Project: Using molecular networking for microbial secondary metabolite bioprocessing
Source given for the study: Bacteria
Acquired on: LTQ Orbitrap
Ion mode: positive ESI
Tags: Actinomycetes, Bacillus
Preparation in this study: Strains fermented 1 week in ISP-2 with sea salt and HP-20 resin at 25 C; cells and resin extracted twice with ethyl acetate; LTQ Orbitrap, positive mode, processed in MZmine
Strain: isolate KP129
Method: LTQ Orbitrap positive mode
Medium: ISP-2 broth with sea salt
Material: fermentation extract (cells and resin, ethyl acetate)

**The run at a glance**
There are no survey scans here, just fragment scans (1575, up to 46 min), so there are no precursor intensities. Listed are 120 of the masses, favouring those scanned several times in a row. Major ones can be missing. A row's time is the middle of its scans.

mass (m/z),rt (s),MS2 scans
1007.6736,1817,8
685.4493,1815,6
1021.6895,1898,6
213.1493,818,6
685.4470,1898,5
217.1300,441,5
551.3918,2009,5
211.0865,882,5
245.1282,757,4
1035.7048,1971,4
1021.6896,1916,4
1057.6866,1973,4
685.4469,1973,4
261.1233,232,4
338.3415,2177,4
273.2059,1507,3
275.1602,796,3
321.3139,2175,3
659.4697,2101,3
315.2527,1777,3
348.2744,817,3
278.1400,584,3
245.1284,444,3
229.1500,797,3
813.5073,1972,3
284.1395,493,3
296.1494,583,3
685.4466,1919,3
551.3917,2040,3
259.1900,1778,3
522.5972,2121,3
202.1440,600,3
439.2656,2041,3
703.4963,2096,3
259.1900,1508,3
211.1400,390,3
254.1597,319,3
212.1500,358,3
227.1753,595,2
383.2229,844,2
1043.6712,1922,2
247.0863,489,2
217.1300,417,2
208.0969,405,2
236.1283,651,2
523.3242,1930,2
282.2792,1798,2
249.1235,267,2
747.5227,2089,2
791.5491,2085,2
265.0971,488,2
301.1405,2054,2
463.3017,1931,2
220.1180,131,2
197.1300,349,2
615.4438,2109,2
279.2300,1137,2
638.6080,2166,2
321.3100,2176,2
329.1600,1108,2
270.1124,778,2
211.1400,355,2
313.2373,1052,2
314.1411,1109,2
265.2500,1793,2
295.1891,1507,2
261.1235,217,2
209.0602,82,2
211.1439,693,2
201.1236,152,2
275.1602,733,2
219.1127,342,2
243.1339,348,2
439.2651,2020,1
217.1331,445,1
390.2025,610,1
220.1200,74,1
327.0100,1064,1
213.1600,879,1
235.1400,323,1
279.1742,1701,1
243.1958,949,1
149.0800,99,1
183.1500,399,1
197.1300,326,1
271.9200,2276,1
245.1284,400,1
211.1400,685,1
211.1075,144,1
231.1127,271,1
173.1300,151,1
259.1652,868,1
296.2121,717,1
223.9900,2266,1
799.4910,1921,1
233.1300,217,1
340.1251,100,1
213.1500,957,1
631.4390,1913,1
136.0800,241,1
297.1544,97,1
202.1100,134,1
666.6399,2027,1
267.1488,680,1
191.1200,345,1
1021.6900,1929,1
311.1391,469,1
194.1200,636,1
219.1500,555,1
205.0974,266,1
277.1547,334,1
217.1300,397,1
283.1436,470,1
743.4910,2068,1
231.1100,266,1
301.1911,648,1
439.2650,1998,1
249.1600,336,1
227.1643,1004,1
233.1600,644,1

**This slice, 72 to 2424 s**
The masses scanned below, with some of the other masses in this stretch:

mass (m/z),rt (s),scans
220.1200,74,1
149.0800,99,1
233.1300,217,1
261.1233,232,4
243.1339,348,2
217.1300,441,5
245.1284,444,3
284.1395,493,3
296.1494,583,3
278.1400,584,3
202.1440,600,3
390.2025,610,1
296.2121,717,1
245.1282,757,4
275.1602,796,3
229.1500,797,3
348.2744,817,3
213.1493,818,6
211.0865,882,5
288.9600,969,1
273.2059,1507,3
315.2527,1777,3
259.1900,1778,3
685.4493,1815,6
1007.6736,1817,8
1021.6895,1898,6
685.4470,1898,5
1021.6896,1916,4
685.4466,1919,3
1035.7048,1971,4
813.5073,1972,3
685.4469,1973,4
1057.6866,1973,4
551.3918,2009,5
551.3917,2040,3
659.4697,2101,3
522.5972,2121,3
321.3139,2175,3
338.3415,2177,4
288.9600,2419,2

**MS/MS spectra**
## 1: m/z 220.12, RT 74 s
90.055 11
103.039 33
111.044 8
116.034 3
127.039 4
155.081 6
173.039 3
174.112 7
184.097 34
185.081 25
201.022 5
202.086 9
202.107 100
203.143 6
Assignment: Fragments with one fitting formula: 155.081 C7H11N2O2+, 90.055 C3H8NO2+.

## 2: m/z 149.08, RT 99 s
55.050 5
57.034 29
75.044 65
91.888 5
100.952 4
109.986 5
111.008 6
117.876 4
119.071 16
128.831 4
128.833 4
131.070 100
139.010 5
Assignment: Possibly a dimer of the ion at 75.044. Fragments with one fitting formula: 131.070 C6H11O3+, 119.071 C5H11O3+, 75.044 C3H7O2+, 57.034 C3H5O+.

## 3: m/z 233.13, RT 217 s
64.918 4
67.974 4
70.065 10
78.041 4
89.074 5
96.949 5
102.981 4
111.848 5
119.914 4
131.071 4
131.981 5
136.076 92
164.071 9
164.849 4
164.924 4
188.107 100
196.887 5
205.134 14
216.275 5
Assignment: Fragments with one fitting formula: 136.076 C8H10NO+, 70.065 C4H8N+. Often a marker: 136.076 (tyrosine immonium); isomers are possible.

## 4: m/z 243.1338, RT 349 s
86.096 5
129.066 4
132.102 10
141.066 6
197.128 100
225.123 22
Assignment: C11H18N2O4, seen as [M+H]+. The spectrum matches PyroglutamylIsoleucine, CCC(C)C(NC(=O)C1CCC(=O)N1)C(=O)O (MSI level 2). Regioisomers cannot be ruled out by MS2. (Organic acids and derivatives / Carboxylic acids and derivatives).
Peak assignments: 225.123 C11H17N2O3+ (loss of H2O) | 197.128 C10H17N2O2+ (loss of CH2O2) | 141.066 C6H9N2O2+ | 132.102 C6H14NO2+ | 129.066 C5H9N2O2+ | 86.096 C5H12N+

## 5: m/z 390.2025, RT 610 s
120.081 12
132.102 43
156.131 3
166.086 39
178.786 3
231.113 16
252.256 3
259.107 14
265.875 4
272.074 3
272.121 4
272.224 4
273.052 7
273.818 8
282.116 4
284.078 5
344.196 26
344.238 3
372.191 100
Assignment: Fragments with one fitting formula: 166.086 C9H12NO2+, 132.102 C6H14NO2+, 120.081 C8H10N+.

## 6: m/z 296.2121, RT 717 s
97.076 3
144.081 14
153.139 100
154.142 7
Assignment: Fragments with one fitting formula: 144.081 C10H10N+.

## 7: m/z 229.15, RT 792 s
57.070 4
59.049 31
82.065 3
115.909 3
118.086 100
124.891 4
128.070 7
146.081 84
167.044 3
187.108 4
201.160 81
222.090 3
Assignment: No confident match or formula.

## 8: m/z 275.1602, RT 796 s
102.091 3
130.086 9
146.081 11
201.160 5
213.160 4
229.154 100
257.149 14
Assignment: Fragments with one fitting formula: 146.081 C6H12NO3+, 130.086 C6H12NO2+.

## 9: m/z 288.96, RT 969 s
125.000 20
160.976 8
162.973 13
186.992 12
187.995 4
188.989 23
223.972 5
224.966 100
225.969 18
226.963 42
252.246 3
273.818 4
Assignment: Reads as inorganic or metal-containing ion.

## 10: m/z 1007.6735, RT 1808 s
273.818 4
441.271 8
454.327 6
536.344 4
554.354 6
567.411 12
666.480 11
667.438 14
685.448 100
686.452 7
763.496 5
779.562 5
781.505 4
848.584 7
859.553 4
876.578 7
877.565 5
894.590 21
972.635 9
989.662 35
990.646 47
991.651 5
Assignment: Formula C51H90N8O12, ion [M+H]+. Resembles Lichenysin C13 (CCCC1NC(=O)C(CC(=O)O)NC(=O)C(CC)NC(=O)C(CC(C)C)NC(=O)C(CC(C)C)NC(=O)C(CCC(N)=O)NC(=O)CC(CCCCCCCCCC(C)C)OC(=O)C(C(C)CC)NC1=O) but not peak for peak; possibly an isomer. Branching and double-bond position are not determined by this spectrum.
Peak assignments: 685.448 C33H61N6O9+

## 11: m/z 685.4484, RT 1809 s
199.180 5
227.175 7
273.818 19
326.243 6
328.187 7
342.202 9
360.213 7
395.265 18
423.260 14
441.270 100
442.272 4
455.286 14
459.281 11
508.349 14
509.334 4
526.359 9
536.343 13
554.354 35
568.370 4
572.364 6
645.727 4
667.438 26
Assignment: Not annotated.

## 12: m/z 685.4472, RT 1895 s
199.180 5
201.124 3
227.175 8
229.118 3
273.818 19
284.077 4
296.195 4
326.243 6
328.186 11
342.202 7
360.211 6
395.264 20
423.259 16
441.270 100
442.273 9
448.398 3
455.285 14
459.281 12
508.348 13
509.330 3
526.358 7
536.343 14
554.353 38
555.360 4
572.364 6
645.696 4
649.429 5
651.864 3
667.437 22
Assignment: Unassigned.

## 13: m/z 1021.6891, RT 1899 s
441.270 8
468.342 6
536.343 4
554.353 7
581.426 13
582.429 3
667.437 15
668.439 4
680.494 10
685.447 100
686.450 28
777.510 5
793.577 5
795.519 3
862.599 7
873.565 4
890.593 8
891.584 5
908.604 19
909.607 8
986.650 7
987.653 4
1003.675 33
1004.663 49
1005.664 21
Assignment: Level 2: Lichenysin C14 | C52H92N8O12 | [M+H]+ | C1(=O)NC(CC(C)C)C(=O)NC(CC)C(=O)NC(CC(=O)O)C(=O)NC(CCC)C(=O)NC(C(C)CC)C(=O)OC(CCCCCCCCCCCCC)CC(=O)NC(CCC(N)=O)C(=O)NC1CC(C)C Chain isomers are possible.
Peak assignments: 1004.663 C52H90N7O12+ (loss of NH3) | 908.604 C46H82N7O11+ | 890.593 C46H80N7O10+ | 795.519 C35H71N8O12+ | 777.510 C40H69N6O9+ | 468.342 C25H46N3O5+

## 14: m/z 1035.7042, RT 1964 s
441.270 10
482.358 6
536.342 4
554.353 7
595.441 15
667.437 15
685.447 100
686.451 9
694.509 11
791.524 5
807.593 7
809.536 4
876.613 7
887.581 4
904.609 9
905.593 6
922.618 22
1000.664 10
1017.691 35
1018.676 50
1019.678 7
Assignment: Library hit: Lichenysin C15; C53H94N8O12; [M+H]+; CCCC1NC(=O)C(CC(=O)O)NC(=O)C(CC)NC(=O)C(CC(C)C)NC(=O)C(CC(C)C)NC(=O)C(CCC(N)=O)NC(=O)CC(CCCCCCCCCCCC(C)C)OC(=O)C(C(C)CC)NC1=O. Chain isomers are possible.
Peak assignments: 904.609 C47H82N7O10+ | 791.524 C36H71N8O11+ | 482.358 C26H48N3O5+

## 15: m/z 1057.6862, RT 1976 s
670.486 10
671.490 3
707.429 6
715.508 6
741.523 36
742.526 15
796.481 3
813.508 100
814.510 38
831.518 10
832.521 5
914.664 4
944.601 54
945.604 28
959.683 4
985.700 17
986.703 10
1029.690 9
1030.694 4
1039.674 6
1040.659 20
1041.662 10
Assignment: Appears at about the same time as scan 14, and the two masses fit one molecule, C53H94N8O12, as [M+H]+ there and [M+Na]+ here. Without that clue: Not annotated.

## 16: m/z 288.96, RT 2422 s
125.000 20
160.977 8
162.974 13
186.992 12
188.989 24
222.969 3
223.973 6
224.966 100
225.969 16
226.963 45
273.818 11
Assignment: Reads as inorganic or metal-containing ion.

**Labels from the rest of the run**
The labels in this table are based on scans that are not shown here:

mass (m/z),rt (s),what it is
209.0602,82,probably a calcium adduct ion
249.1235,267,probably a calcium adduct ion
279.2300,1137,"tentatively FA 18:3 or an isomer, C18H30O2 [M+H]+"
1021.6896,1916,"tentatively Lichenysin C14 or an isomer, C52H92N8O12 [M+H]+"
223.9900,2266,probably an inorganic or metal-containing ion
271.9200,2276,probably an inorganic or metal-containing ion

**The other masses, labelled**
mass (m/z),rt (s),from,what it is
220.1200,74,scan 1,unlabelled
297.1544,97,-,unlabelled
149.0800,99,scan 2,unlabelled
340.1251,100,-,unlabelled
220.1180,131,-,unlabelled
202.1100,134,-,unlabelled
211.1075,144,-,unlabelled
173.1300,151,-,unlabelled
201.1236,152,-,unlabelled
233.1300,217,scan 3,unlabelled
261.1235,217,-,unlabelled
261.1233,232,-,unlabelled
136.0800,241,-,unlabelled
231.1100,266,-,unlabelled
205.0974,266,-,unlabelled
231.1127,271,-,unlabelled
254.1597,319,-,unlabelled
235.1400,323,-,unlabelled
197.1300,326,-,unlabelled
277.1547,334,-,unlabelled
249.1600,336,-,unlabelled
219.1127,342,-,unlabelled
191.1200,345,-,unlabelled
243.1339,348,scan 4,"putatively PyroglutamylIsoleucine or an isomer, C11H18N2O4 [M+H]+"
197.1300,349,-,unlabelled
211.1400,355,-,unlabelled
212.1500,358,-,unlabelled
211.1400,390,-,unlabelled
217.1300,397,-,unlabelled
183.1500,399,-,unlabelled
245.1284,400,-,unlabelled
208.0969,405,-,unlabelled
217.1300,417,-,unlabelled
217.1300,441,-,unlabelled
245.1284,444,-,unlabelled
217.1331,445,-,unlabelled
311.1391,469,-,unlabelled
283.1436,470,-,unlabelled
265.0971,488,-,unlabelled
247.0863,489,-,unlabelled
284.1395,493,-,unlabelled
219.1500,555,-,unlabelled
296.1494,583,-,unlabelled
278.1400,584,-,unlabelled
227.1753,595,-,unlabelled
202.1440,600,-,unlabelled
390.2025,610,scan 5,unlabelled
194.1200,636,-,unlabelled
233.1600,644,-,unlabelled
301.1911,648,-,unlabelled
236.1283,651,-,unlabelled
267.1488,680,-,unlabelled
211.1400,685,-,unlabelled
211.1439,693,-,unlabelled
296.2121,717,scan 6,unlabelled
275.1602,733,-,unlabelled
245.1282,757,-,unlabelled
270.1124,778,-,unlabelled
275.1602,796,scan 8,unlabelled
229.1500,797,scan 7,unlabelled
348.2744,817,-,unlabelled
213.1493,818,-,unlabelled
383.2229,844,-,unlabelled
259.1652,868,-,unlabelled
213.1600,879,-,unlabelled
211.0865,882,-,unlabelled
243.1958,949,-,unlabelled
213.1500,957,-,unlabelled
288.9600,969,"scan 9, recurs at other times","probably an inorganic or metal-containing ion (perhaps background, or a peak's tail)"
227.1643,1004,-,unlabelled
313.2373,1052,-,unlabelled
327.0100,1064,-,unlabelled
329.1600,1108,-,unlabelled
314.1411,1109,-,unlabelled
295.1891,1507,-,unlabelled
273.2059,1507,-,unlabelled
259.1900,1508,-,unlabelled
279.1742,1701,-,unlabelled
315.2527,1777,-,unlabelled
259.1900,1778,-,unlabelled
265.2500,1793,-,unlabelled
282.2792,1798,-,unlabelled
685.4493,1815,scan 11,unlabelled
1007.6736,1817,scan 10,"tentatively Lichenysin C13 or an isomer, C51H90N8O12 [M+H]+"
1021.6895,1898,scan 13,"putatively Lichenysin C14 or an isomer, C52H92N8O12 [M+H]+"
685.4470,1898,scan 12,unlabelled
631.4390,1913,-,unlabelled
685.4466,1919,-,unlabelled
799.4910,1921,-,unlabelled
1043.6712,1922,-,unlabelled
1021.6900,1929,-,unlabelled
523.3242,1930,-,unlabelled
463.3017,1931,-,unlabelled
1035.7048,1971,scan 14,"putatively Lichenysin C15 or an isomer, C53H94N8O12 [M+H]+"
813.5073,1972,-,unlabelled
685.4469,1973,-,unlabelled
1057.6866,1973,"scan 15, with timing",probably [M+Na]+ of the molecule that gives 1035.7048 (putatively Lichenysin C15 or an isomer)
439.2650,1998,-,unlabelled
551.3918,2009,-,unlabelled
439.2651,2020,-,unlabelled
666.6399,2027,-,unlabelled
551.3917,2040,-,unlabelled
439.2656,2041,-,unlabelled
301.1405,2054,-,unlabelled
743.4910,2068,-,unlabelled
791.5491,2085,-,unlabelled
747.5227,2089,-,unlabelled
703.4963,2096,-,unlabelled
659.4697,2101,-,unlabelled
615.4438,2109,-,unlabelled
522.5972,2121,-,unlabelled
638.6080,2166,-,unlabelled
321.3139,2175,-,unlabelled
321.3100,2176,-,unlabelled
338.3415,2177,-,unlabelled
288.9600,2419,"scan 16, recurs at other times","probably an inorganic or metal-containing ion (perhaps background, or a peak's tail)"

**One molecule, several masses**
- At 1971 s, 2 masses probably come from one molecule, putatively Lichenysin C15 or an isomer (C53H94N8O12): 1035.7048 [M+H]+ and 1057.6866 [M+Na]+.